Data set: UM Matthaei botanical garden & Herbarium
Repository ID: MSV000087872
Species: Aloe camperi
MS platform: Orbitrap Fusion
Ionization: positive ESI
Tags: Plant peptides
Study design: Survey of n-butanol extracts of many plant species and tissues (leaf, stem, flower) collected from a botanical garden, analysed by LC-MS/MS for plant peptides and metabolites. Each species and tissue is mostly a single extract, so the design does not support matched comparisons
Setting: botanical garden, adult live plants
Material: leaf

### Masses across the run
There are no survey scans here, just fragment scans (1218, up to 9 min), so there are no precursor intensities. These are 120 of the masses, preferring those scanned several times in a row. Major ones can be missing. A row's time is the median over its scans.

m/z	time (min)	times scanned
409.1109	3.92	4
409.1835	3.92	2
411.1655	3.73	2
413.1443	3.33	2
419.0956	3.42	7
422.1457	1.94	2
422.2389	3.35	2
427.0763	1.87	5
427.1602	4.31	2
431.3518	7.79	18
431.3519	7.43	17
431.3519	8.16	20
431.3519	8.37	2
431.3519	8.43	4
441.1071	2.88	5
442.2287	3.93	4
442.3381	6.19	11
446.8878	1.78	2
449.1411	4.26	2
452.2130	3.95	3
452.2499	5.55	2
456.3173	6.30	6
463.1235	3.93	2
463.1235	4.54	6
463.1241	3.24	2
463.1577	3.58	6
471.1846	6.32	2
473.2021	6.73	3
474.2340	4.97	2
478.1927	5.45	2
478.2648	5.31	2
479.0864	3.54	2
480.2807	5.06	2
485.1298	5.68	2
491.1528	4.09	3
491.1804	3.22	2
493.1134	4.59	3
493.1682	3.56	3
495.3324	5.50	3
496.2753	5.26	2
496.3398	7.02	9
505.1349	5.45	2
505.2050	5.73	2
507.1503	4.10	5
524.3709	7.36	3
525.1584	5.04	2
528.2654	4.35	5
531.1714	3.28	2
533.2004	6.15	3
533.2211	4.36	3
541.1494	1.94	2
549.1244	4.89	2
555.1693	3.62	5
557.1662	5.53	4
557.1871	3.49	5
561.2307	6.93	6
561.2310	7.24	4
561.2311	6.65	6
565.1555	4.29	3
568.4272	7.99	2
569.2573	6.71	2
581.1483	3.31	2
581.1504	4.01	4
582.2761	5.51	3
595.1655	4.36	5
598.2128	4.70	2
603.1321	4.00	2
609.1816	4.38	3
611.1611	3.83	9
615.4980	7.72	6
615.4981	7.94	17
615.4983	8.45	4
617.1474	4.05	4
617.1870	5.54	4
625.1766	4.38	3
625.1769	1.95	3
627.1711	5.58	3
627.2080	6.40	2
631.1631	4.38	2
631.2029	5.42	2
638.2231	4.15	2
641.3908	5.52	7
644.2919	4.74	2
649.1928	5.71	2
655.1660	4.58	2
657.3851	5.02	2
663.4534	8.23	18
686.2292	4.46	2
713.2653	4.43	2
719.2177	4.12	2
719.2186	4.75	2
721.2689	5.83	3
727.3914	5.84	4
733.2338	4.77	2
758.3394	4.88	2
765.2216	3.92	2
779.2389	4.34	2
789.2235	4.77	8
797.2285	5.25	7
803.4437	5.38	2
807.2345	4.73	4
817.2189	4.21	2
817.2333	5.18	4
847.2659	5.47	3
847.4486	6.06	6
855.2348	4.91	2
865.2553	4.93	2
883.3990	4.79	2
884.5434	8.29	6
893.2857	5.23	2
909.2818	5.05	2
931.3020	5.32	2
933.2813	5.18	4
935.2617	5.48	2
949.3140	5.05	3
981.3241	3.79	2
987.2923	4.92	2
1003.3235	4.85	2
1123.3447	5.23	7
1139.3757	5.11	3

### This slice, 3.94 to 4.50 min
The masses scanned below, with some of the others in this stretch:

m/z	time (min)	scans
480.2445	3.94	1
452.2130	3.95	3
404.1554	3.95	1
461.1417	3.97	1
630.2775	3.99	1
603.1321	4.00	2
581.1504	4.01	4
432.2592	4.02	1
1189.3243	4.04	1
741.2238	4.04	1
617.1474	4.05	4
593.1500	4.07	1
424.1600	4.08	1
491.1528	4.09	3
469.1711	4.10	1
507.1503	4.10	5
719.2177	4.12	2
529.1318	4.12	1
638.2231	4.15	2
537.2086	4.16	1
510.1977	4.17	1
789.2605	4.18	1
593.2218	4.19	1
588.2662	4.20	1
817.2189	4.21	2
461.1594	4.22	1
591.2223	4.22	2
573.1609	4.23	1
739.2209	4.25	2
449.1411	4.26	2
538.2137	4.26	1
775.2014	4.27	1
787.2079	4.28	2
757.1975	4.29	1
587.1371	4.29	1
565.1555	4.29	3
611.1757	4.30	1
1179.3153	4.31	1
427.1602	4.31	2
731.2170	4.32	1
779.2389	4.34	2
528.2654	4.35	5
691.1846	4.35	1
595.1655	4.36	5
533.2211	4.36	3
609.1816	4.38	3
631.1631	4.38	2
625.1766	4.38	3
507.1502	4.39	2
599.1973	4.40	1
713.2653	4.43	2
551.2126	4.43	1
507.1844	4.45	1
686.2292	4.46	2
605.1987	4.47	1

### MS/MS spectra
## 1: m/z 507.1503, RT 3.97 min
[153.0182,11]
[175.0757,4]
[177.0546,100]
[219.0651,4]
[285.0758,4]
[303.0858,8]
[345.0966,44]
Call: Composition C24H27O12+; not identified further. (p = 1.00). Class: Flavonoids.
Peak assignments:
- 153.0182 C7H5O4+
- 177.0546 C10H9O3+
- 303.0858 C16H15O6+
- 345.0966 C18H17O7+

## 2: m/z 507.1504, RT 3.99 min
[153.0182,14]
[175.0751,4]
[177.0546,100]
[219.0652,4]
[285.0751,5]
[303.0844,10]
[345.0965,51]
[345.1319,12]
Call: Ion C24H27O12+, likely [M+H]+ of C24H26O12; structure open. (p = 0.99). Class: Flavonoids.
Peak assignments:
- 153.0182 C7H5O4+
- 177.0546 C10H9O3+
- 219.0652 C12H11O4+
- 285.0751 C16H13O5+
- 345.0965 C18H17O7+
- 345.1319 C19H21O6+

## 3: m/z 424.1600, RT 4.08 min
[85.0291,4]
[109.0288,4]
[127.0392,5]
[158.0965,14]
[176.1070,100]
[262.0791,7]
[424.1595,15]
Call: The ion is best explained as C20H26NO9+.
Peak assignments:
- 109.0288 C6H5O2+
- 127.0392 C6H7O3+
- 158.0965 C11H12N+
- 176.1070 C11H14NO+
- 424.1595 C20H26NO9+ precursor

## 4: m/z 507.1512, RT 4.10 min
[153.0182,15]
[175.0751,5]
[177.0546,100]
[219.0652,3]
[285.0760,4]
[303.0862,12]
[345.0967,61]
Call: Ion C24H27O12+, likely [M+H]+ of C24H26O12; structure open. (p = 0.99). Class: Flavonoids.
Peak assignments:
- 153.0182 C7H5O4+
- 175.0751 C11H11O2+
- 177.0546 C10H9O3+
- 303.0862 C16H15O6+
- 345.0967 C18H17O7+

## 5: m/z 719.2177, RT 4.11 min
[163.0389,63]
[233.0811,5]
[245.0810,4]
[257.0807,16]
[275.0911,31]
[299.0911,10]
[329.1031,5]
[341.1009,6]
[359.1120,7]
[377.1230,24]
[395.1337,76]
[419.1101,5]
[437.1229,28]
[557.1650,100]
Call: Best ion formula, uncertain: C32H40NaO17+. (p = 0.51).
Peak assignments:
- 163.0389 C9H7O3+
- 233.0811 C13H13O4+
- 257.0807 C15H13O4+
- 275.0911 C15H15O5+
- 299.0911 C17H15O5+
- 329.1031 C18H17O6+
- 419.1101 C22H20NaO7+

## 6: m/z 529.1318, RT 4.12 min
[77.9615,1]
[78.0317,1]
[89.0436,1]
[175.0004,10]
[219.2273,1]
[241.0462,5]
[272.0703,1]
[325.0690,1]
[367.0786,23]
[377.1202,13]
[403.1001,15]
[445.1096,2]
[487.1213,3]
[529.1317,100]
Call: Appears at about the same time as scan 2, and together they fit one molecule, C24H26O12, as [M+H]+ there and [M+Na]+ here. The ion is then C24H26NaO12+.
Peak assignments:
- 175.0004 C7H4NaO4+
- 241.0462 C12H10NaO4+
- 325.0690 C16H14NaO6+
- 367.0786 C18H16NaO7+
- 377.1202 C17H22NaO8+
- 403.1001 C18H20NaO9+
- 445.1096 C20H22NaO10+ (loss of C4H4O2)
- 487.1213 C22H24NaO11+ (loss of C2H2O)
- 529.1317 C24H26NaO12+ precursor

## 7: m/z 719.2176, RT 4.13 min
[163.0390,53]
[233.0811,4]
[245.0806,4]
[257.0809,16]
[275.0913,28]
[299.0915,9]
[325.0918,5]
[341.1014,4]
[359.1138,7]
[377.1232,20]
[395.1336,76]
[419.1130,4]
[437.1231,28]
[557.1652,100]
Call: Best ion formula, uncertain: C32H40NaO17+. (p = 0.51).
Peak assignments:
- 163.0390 C9H7O3+
- 233.0811 C13H13O4+
- 245.0806 C14H13O4+
- 257.0809 C15H13O4+
- 275.0913 C15H15O5+
- 299.0915 C17H15O5+
- 325.0918 C15H17O8+
- 359.1138 C19H19O7+
- 377.1232 C19H21O8+

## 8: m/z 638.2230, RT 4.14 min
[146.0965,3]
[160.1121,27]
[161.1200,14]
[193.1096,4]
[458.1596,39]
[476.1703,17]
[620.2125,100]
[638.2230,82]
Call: Ion C33H36NO12+, likely [M+H]+ of C33H35NO12; structure open. (p = 0.94). Class: Flavonoids.
Peak assignments:
- 160.1121 C11H14N+
- 161.1200 C11H15N+•
- 458.1596 C27H24NO6+
- 476.1703 C27H26NO7+
- 620.2125 C33H34NO11+ (loss of H2O)
- 638.2230 C33H36NO12+ precursor

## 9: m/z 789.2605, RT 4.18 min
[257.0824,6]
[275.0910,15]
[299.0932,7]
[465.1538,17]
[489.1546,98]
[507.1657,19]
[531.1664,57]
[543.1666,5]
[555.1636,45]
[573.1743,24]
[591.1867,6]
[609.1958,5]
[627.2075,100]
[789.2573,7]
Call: Neutral losses: C6H10O5 to 627.2075, C12H20O10 to 465.1538.

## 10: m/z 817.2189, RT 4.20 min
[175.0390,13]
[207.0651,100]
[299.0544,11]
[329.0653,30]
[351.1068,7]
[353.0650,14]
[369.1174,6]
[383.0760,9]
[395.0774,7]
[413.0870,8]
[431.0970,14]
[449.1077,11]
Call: Tentatively 7-O-(6-sinapoylglucosyl)isoorientin, COc1cc(C=CC(=O)OCC2OC(Oc3cc4oc(-c5ccc(O)c(O)c5)cc(=O)c4c(O)c3C3OC(CO)C(O)C(O)C3O)C(O)C(O)C2O)cc(OC)c1O or a related isomer (C38H40O20, [M+H]+). (p = 0.53). Class: Flavonoids.
Ranked candidates for C38H40O20 [M+H]+:
- 7-O-(6-sinapoylglucosyl)isoorientin, COc1cc(C=CC(=O)OCC2OC(Oc3cc4oc(-c5ccc(O)c(O)c5)cc(=O)c4c(O)c3C3OC(CO)C(O)C(O)C3O)C(O)C(O)C2O)cc(OC)c1O, p=27%
- something else, p=73%
Peak assignments:
- 175.0390 C10H7O3+
- 207.0651 C11H11O4+
- 299.0544 C16H11O6+
- 329.0653 C17H13O7+
- 351.1068 C17H19O8+
- 353.0650 C19H13O7+
- 369.1174 C17H21O9+
- 383.0760 C20H15O8+
- 395.0774 C21H15O8+
- 413.0870 C21H17O9+
- 431.0970 C21H19O10+
- 449.1077 C21H21O11+

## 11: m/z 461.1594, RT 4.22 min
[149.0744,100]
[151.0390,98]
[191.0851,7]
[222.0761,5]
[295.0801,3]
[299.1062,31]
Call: Best ion formula, uncertain: C19H29N2O9S+. This ion alone may not settle the call. (p = 0.54).
Peak assignments:
- 149.0744 C5H13N2OS+
- 151.0390 C8H7O3+
- 222.0761 C11H12NO4+
- 299.1062 C13H19N2O4S+

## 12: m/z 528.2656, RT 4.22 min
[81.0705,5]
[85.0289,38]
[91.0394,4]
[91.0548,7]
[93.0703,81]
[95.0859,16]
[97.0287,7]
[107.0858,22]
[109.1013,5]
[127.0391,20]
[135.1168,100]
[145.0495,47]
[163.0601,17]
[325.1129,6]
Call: Ion C22H42NO13+, likely [M+NH4]+ of C22H38O13; structure open. (p = 0.81).
Peak assignments:
- 81.0705 C6H9+
- 85.0289 C4H5O2+
- 91.0548 C7H7+
- 93.0703 C7H9+
- 95.0859 C7H11+
- 97.0287 C5H5O2+
- 107.0858 C8H11+
- 109.1013 C8H13+
- 127.0391 C6H7O3+
- 135.1168 C10H15+
- 145.0495 C6H9O4+
- 163.0601 C6H11O5+
- 325.1129 C12H21O10+

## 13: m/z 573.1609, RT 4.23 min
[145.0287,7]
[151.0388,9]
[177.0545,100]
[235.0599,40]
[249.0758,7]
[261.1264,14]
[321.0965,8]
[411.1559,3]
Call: Ion C28H29O13+, likely [M+H]+ of C28H28O13; structure open. (p = 0.90). Class: Cinnamic acids and derivatives.
Peak assignments:
- 145.0287 C9H5O2+
- 151.0388 C8H7O3+
- 177.0545 C10H9O3+
- 235.0599 C12H11O5+
- 249.0758 C13H13O5+
- 261.1264 C19H17O+
- 321.0965 C16H17O7+

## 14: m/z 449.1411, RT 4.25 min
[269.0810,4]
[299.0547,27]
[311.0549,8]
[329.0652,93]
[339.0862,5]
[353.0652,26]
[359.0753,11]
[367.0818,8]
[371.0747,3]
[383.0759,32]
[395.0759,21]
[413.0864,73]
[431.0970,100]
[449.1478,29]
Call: Composition C20H26NaO10+; not identified further. This ion alone may not settle the call.

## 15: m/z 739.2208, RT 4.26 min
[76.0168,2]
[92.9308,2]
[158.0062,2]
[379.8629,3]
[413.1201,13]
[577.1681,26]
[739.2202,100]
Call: Best ion formula, uncertain: C35H40NaO16+. A better scan would help confirm this. (p = 0.81).
Peak assignments:
- 413.1201 C20H22NaO8+
- 577.1681 C29H30NaO11+
- 739.2202 C35H40NaO16+ precursor

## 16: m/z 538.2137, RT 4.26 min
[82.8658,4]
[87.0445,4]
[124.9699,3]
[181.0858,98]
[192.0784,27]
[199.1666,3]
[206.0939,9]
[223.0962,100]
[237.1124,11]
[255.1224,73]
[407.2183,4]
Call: Formula candidates: C22H36NO14+ 0.82; C23H40NO9S2+ 0.08. The first would be C22H32O14 as [M+NH4]+. Assuming C22H36NO14+: assigned product ions: 255.1224 C13H19O5+, 237.1124 C13H17O4+, 223.0962 C12H15O4+, 181.0858 C10H13O3+.

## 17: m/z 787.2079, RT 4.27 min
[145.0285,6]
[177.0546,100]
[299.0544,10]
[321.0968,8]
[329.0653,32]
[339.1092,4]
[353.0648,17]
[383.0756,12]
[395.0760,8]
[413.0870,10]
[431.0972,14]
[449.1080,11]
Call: [M+H]+ of C37H38O19: COc1cc(C=CC(=O)OCC2OC(OC3C(c4c(O)cc5oc(-c6ccc(O)c(O)c6)cc(=O)c5c4O)OC(CO)C(O)C3O)C(O)C(O)C2O)ccc1O, or an isomer much like it. (p = 0.99). Class: Flavonoids.
Ranked candidates for C37H38O19 [M+H]+:
- COc1cc(C=CC(=O)OCC2OC(OC3C(c4c(O)cc5oc(-c6ccc(O)c(O)c6)cc(=O)c5c4O)OC(CO)C(O)C3O)C(O)C(O)C2O)ccc1O, p=19%
- 7-O-(6-feruoylglucosyl)isoorientin, COc1cc(C=CC(=O)OCC2OC(Oc3cc4oc(-c5ccc(O)c(O)c5)cc(=O)c4c(O)c3C3OC(CO)C(O)C(O)C3O)C(O)C(O)C2O)ccc1O, p=8%
- something else, p=73%
Peak assignments:
- 145.0285 C9H5O2+
- 177.0546 C10H9O3+
- 299.0544 C16H11O6+
- 321.0968 C16H17O7+
- 329.0653 C17H13O7+
- 339.1092 C16H19O8+
- 353.0648 C19H13O7+
- 383.0756 C20H15O8+
- 395.0760 C21H15O8+
- 413.0870 C21H17O9+
- 431.0972 C21H19O10+
- 449.1080 C21H21O11+

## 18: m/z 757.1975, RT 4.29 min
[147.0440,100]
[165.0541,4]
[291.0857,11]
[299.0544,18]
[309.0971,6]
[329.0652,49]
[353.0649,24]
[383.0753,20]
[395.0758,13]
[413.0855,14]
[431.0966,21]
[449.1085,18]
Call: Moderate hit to Isoorientin-2''-O-(6'''-(E)-P-coumaroyl)-glucoside, O=C(C=Cc1ccc(O)cc1)OCC1OC(OC2C(c3c(O)cc4oc(-c5ccc(O)c(O)c5)cc(=O)c4c3O)OC(CO)C(O)C2O)C(O)C(O)C1O; C36H36O18 as [M+H]+. The formula is firmer than the structure. (Flavonoids).
Peak assignments:
- 147.0440 C9H7O2+
- 165.0541 C9H9O3+
- 291.0857 C15H15O6+
- 299.0544 C16H11O6+
- 309.0971 C15H17O7+
- 329.0652 C17H13O7+
- 353.0649 C19H13O7+
- 383.0753 C20H15O8+
- 413.0855 C21H17O9+
- 449.1085 C21H21O11+

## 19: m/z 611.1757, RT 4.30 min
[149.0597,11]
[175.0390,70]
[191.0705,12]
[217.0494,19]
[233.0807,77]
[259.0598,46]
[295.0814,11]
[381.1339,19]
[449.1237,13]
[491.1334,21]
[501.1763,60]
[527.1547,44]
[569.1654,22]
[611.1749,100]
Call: Formula candidates: C31H31O13+ 0.71. The first would be C31H30O13 as [M+H]+. Assuming C31H31O13+: assigned product ions: 569.1654 C29H29O12+, 527.1547 C27H27O11+, 491.1334 C27H23O9+, 449.1237 C25H21O8+, 381.1339 C22H21O6+, 295.0814 C14H15O7+, 259.0598 C14H11O5+, 233.0807 C13H13O4+, 217.0494 C12H9O4+, 191.0705 C11H11O3+, 175.0390 C10H7O3+, 149.0597 C9H9O2+. Neutral losses: C2H2O to 569.1654, C6H10O5 to 449.1237.

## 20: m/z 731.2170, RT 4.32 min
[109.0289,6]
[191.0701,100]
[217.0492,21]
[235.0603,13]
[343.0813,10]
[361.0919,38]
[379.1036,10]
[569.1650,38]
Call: Formula candidates: C35H39O17+ 0.63; C33H40NaO17+ 0.21; C30H44KO18+ 0.12. The first would be C35H38O17 as [M+H]+. Assuming C35H39O17+: assigned ions: 569.1650 C29H29O12+, 379.1036 C18H19O9+, 361.0919 C18H17O8+, 343.0813 C18H15O7+, 235.0603 C12H11O5+, 217.0492 C12H9O4+, 191.0701 C11H11O3+, 109.0289 C6H5O2+. Neutral losses: C6H10O5 to 569.1650.

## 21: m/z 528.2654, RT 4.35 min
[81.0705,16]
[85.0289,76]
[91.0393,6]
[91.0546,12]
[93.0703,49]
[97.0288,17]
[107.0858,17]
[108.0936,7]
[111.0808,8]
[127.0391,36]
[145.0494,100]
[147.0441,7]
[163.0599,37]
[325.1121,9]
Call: Ion C22H42NO13+, likely [M+NH4]+ of C22H38O13; structure open. (p = 0.79).
Peak assignments:
- 81.0705 C6H9+
- 85.0289 C4H5O2+
- 91.0393 C3H7O3+
- 91.0546 C7H7+
- 93.0703 C7H9+
- 97.0288 C5H5O2+
- 107.0858 C8H11+
- 111.0808 C7H11O+
- 127.0391 C6H7O3+
- 145.0494 C6H9O4+
- 147.0441 C9H7O2+
- 163.0599 C6H11O5+
- 325.1121 C12H21O10+

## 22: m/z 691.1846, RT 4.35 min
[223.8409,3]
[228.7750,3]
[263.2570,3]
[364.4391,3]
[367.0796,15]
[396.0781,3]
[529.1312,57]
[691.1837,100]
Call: Composition C30H36NaO17+; not identified further. (p = 0.98).
Peak assignments:
- 367.0796 C18H16NaO7+
- 529.1312 C24H26NaO12+
- 691.1837 C30H36NaO17+ precursor

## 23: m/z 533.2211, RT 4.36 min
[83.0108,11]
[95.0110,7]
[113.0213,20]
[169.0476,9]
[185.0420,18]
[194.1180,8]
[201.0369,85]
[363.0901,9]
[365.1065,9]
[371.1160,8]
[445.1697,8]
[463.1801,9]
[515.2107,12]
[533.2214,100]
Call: Comes out with scan 12, and the two masses fit one molecule, C22H38O13, as [M+NH4]+ there and [M+Na]+ here. So this ion is probably C22H38NaO13+.
Peak assignments:
- 83.0108 C2H4NaO2+
- 95.0110 C3H4NaO2+
- 113.0213 C3H6NaO3+
- 169.0476 C6H10NaO4+
- 185.0420 C6H10NaO5+
- 201.0369 C6H10NaO6+
- 363.0901 C12H20NaO11+
- 371.1160 C11H24NaO12+
- 515.2107 C22H36NaO12+ (loss of H2O)
- 533.2214 C22H38NaO13+ precursor

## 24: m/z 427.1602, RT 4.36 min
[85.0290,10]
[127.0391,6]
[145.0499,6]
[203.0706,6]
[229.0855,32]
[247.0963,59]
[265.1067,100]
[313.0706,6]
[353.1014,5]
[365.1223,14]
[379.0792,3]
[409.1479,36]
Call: Ion C20H27O10+, likely [M+H]+ of C20H26O10; structure open. (p = 0.92).
Peak assignments:
- 85.0290 C4H5O2+
- 127.0391 C6H7O3+
- 145.0499 C6H9O4+
- 203.0706 C12H11O3+
- 229.0855 C14H13O3+
- 247.0963 C14H15O4+
- 265.1067 C14H17O5+
- 313.0706 C17H13O6+
- 365.1223 C18H21O8+ (loss of C2H6O2)
- 409.1479 C20H25O9+ (loss of H2O)

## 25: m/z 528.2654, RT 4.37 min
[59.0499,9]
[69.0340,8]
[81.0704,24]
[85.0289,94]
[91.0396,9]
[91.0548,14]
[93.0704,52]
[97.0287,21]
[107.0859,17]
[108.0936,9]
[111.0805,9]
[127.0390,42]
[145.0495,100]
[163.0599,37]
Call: Ion C22H42NO13+, likely [M+NH4]+ of C22H38O13; structure open. (p = 0.79).
Peak assignments:
- 59.0499 C3H7O+
- 69.0340 C4H5O+
- 81.0704 C6H9+
- 85.0289 C4H5O2+
- 91.0396 C3H7O3+
- 91.0548 C7H7+
- 93.0704 C7H9+
- 97.0287 C5H5O2+
- 107.0859 C8H11+
- 111.0805 C7H11O+
- 127.0390 C6H7O3+
- 145.0495 C6H9O4+
- 163.0599 C6H11O5+

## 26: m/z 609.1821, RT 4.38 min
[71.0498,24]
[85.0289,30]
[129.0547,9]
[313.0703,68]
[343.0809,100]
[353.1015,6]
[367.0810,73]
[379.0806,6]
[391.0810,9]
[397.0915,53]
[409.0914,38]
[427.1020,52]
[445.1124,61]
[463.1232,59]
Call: Tentatively COc1cc(-c2cc(=O)c3c(O)c(C4OC(CO)C(O)C(O)C4OC4OC(C)C(O)C(O)C4O)c(O)cc3o2)ccc1O or a related isomer (C28H32O15, [M+H]+). (p = 0.53). Class: Flavonoids.
Ranked candidates for C28H32O15 [M+H]+:
- COc1cc(-c2cc(=O)c3c(O)c(C4OC(CO)C(O)C(O)C4OC4OC(C)C(O)C(O)C4O)c(O)cc3o2)ccc1O, p=8%
- COc1ccc(-c2cc(=O)c3c(O)c(C4OC(CO)C(O)C(O)C4OC4OC(C)C(O)C(O)C4O)c(O)cc3o2)cc1O (in silico), p=5%
- COc1cc2oc(-c3ccc(O)c(O)c3)cc(=O)c2c(O)c1C1OC(CO)C(O)C(O)C1OC1OC(C)C(O)C(O)C1O, p=3%
- something else, p=84%
Peak assignments:
- 71.0498 C4H7O+
- 85.0289 C4H5O2+
- 129.0547 C6H9O3+
- 313.0703 C17H13O6+
- 343.0809 C18H15O7+
- 353.1015 C20H17O6+
- 367.0810 C20H15O7+
- 397.0915 C21H17O8+
- 427.1020 C22H19O9+
- 445.1124 C22H21O10+
- 463.1232 C22H23O11+

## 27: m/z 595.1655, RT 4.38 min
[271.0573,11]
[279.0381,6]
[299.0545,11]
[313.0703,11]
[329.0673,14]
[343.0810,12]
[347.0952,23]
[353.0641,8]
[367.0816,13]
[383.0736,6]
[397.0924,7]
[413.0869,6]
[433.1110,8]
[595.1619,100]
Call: Neutral losses: C6H10O5 to 433.1110.

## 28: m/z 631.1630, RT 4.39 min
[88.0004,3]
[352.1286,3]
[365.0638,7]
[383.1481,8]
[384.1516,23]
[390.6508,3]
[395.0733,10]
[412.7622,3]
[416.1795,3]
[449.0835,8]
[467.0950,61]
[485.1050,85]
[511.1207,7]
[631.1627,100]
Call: Elutes with scan 26, and the two masses fit one molecule, C28H32O15, as [M+H]+ there and [M+Na]+ here. Tentatively COc1cc(-c2cc(=O)c3c(O)c(C4OC(CO)C(O)C(O)C4OC4OC(C)C(O)C(O)C4O)c(O)cc3o2)ccc1O or a related isomer (C28H32O15, [M+Na]+). (p = 0.52). Class: Flavonoids.
Peak assignments:
- 365.0638 C18H14NaO7+
- 395.0733 C19H16NaO8+
- 449.0835 C22H18NaO9+
- 467.0950 C22H20NaO10+
- 485.1050 C22H22NaO11+
- 511.1207 C24H24NaO11+
- 631.1627 C28H32NaO15+ precursor

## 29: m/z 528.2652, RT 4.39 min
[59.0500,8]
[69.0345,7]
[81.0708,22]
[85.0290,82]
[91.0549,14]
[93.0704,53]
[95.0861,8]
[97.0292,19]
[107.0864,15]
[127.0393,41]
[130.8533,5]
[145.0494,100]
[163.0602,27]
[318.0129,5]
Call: Ion C22H42NO13+, likely [M+NH4]+ of C22H38O13; structure open. (p = 0.79).
Peak assignments:
- 59.0500 C3H7O+
- 69.0345 C4H5O+
- 81.0708 C6H9+
- 85.0290 C4H5O2+
- 91.0549 C7H7+
- 93.0704 C7H9+
- 95.0861 C7H11+
- 97.0292 C5H5O2+
- 107.0864 C8H11+
- 127.0393 C6H7O3+
- 145.0494 C6H9O4+
- 163.0602 C6H11O5+

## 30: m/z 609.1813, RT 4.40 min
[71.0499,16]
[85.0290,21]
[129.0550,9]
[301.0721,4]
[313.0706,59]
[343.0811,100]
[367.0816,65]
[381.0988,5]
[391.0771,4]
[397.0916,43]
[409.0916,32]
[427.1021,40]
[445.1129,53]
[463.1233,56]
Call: Tentatively COc1cc(-c2cc(=O)c3c(O)c(C4OC(CO)C(O)C(O)C4OC4OC(C)C(O)C(O)C4O)c(O)cc3o2)ccc1O or a related isomer (C28H32O15, [M+H]+). (p = 0.53). Class: Flavonoids.
Ranked candidates for C28H32O15 [M+H]+:
- COc1cc(-c2cc(=O)c3c(O)c(C4OC(CO)C(O)C(O)C4OC4OC(C)C(O)C(O)C4O)c(O)cc3o2)ccc1O, p=8%
- COc1ccc(-c2cc(=O)c3c(O)c(C4OC(CO)C(O)C(O)C4OC4OC(C)C(O)C(O)C4O)c(O)cc3o2)cc1O (in silico), p=5%
- COc1cc2oc(-c3ccc(O)c(O)c3)cc(=O)c2c(O)c1C1OC(CO)C(O)C(O)C1OC1OC(C)C(O)C(O)C1O, p=3%
- something else, p=84%
Peak assignments:
- 71.0499 C4H7O+
- 85.0290 C4H5O2+
- 129.0550 C6H9O3+
- 301.0721 C16H13O6+
- 313.0706 C17H13O6+
- 343.0811 C18H15O7+
- 367.0816 C20H15O7+
- 381.0988 C21H17O7+
- 397.0916 C21H17O8+
- 427.1021 C22H19O9+
- 445.1129 C22H21O10+
- 463.1233 C22H23O11+

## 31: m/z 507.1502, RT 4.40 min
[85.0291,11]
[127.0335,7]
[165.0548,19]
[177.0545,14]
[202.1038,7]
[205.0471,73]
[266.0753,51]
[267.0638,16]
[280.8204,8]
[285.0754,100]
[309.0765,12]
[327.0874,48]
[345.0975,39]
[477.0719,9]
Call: Best ion formula, uncertain: C24H27O12+. (p = 0.89).
Ranked candidates for C24H26O12 [M+H]+:
- COc1cc(O)c2c(=O)cc(C3(OC(C)=O)C=CC(OC4OC(CO)C(O)C(O)C4O)C=C3)oc2c1, p=13%
- something else, p=87%
Peak assignments:
- 85.0291 C4H5O2+
- 165.0548 C9H9O3+
- 177.0545 C10H9O3+
- 285.0754 C16H13O5+
- 309.0765 C18H13O5+
- 327.0874 C18H15O6+
- 345.0975 C18H17O7+

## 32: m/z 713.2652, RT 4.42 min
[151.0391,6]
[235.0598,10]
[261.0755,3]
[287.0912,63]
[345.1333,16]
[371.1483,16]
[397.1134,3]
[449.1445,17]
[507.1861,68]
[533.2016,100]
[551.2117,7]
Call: Best ion formula, uncertain: C33H45O17+. (p = 0.78).
Peak assignments:
- 151.0391 C8H7O3+
- 235.0598 C12H11O5+
- 287.0912 C16H15O5+
- 345.1333 C19H21O6+
- 371.1483 C21H23O6+
- 449.1445 C22H25O10+
- 507.1861 C25H31O11+
- 533.2016 C27H33O11+
- 551.2117 C27H35O12+

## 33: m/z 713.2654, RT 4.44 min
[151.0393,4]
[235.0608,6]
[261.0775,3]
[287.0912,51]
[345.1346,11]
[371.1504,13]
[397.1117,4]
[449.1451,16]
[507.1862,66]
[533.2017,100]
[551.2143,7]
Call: Best ion formula, uncertain: C33H45O17+. (p = 0.78).
Peak assignments:
- 151.0393 C8H7O3+
- 235.0608 C12H11O5+
- 287.0912 C16H15O5+
- 345.1346 C19H21O6+
- 371.1504 C21H23O6+
- 397.1117 C18H21O10+
- 449.1451 C22H25O10+
- 507.1862 C25H31O11+
- 533.2017 C27H33O11+
- 551.2143 C27H35O12+

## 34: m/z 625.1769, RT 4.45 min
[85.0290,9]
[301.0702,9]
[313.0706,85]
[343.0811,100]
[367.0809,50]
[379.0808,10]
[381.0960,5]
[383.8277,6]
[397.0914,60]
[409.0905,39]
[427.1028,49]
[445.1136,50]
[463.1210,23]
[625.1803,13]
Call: Composition C28H33O16+; not identified further. (p = 1.00). Class: Flavonoids.
Peak assignments:
- 85.0290 C4H5O2+
- 301.0702 C16H13O6+
- 313.0706 C17H13O6+
- 343.0811 C18H15O7+
- 367.0809 C20H15O7+
- 381.0960 C21H17O7+
- 397.0914 C21H17O8+
- 427.1028 C22H19O9+
- 445.1136 C22H21O10+
- 625.1803 C28H33O16+ precursor

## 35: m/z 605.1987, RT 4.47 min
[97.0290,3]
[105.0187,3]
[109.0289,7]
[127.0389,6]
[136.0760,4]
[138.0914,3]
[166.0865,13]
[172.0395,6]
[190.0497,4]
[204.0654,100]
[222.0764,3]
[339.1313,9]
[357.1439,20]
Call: Best ion formula, uncertain: C28H38KO12+. This ion alone may not settle the call. Some main peaks are unassigned, so the spectrum may be mixed.

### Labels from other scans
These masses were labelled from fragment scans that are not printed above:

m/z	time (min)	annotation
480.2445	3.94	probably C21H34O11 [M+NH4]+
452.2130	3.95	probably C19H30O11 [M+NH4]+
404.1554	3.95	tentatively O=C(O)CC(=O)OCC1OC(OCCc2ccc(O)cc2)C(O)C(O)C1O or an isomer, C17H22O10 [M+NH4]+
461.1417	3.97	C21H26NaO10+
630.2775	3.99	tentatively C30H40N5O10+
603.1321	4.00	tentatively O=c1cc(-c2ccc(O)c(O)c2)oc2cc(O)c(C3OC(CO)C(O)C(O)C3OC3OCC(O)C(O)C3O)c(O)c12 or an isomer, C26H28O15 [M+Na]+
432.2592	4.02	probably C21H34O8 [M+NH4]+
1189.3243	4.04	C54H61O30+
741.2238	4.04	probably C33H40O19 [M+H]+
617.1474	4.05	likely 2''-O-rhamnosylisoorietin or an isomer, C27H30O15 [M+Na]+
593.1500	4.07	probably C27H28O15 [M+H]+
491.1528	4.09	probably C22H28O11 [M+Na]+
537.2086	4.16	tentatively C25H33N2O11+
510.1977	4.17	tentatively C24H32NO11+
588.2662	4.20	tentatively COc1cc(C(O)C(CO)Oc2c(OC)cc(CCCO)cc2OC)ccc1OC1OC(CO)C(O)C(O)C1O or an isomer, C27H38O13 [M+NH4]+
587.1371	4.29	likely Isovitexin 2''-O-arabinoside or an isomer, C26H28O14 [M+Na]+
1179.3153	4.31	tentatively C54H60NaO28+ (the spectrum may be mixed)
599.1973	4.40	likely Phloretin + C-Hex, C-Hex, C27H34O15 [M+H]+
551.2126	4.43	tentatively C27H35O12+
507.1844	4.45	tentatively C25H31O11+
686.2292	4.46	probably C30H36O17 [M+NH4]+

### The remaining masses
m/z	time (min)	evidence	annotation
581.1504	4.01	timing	probably [M+H]+ of the molecule that gives 603.1321 (C26H28O15)
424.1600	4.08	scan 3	C20H26NO9+
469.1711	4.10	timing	probably [M+H]+ of the molecule that gives 491.1528 (C22H28O11)
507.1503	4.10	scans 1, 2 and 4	probably C24H26O12 [M+H]+
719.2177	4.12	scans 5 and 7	tentatively C32H40NaO17+
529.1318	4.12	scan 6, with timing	probably [M+Na]+ of the molecule that gives 507.1503 (C24H26O12)
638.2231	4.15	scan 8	probably C33H35NO12 [M+H]+
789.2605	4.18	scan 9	unassigned
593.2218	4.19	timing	probably [M+Na]+ of the molecule that gives 588.2662 (C27H38O13)
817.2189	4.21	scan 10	tentatively 7-O-(6-sinapoylglucosyl)isoorientin or an isomer, C38H40O20 [M+H]+
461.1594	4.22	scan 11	tentatively C19H29N2O9S+
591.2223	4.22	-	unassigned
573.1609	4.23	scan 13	probably C28H28O13 [M+H]+
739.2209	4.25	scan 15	tentatively C35H40NaO16+
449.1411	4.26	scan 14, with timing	probably [M+Na]+ of the molecule that gives 427.1602 (C20H26O10)
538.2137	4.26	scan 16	unassigned
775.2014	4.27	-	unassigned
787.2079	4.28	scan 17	COc1cc(C=CC(=O)OCC2OC(OC3C(c4c(O)cc5oc(-c6ccc(O)c(O)c6)cc(=O)c5c4O)OC(CO)C(O)C3O)C(O)C(O)C2O)ccc1O or an isomer, C37H38O19 [M+H]+
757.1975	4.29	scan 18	tentatively Isoorientin-2''-O-(6'''-(E)-P-coumaroyl)-glucoside or an isomer, C36H36O18 [M+H]+
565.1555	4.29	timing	probably [M+H]+ of the molecule that gives 587.1371 (likely Isovitexin 2''-O-arabinoside or an isomer)
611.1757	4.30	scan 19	unassigned
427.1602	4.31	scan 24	probably C20H26O10 [M+H]+
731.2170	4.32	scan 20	unassigned
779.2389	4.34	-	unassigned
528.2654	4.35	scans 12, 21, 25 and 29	probably C22H38O13 [M+NH4]+
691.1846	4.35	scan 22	C30H36NaO17+
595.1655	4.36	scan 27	unassigned
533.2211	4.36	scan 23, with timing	probably [M+Na]+ of the molecule that gives 528.2654 (C22H38O13)
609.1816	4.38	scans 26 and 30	tentatively COc1cc(-c2cc(=O)c3c(O)c(C4OC(CO)C(O)C(O)C4OC4OC(C)C(O)C(O)C4O)c(O)cc3o2)ccc1O or an isomer, C28H32O15 [M+H]+
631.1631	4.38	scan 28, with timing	probably [M+Na]+ of the molecule that gives 609.1816 (C28H32O15)
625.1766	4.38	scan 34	C28H33O16+
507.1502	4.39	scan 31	tentatively C24H27O12+
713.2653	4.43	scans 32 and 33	tentatively C33H45O17+
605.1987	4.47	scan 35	tentatively C28H38KO12+ (the spectrum may be mixed)

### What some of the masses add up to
- At 4.00 min, 2 masses probably come from one molecule, tentatively O=c1cc(-c2ccc(O)c(O)c2)oc2cc(O)c(C3OC(CO)C(O)C(O)C3OC3OCC(O)C(O)C3O)c(O)c12 or an isomer (C26H28O15): 603.1321 [M+Na]+ and 581.1504 [M+H]+.
- At 4.09 min, 2 masses probably come from one molecule, C22H28O11: 491.1528 [M+Na]+ and 469.1711 [M+H]+.
- At 4.10 min, 2 masses probably come from one molecule, C24H26O12: 507.1503 [M+H]+ and 529.1318 [M+Na]+.
- At 4.20 min, 2 masses probably come from one molecule, tentatively COc1cc(C(O)C(CO)Oc2c(OC)cc(CCCO)cc2OC)ccc1OC1OC(CO)C(O)C(O)C1O or an isomer (C27H38O13): 588.2662 [M+NH4]+ and 593.2218 [M+Na]+.
- At 4.29 min, 2 masses probably come from one molecule, likely Isovitexin 2''-O-arabinoside or an isomer (C26H28O14): 587.1371 [M+Na]+ and 565.1555 [M+H]+.
- At 4.31 min, 2 masses probably come from one molecule, C20H26O10: 427.1602 [M+H]+ and 449.1411 [M+Na]+.
- At 4.35 min, 2 masses probably come from one molecule, C22H38O13: 528.2654 [M+NH4]+ and 533.2211 [M+Na]+.
- At 4.38 min, 2 masses probably come from one molecule, tentatively COc1cc(-c2cc(=O)c3c(O)c(C4OC(CO)C(O)C(O)C4OC4OC(C)C(O)C(O)C4O)c(O)cc3o2)ccc1O or an isomer (C28H32O15): 609.1816 [M+H]+ and 631.1631 [M+Na]+.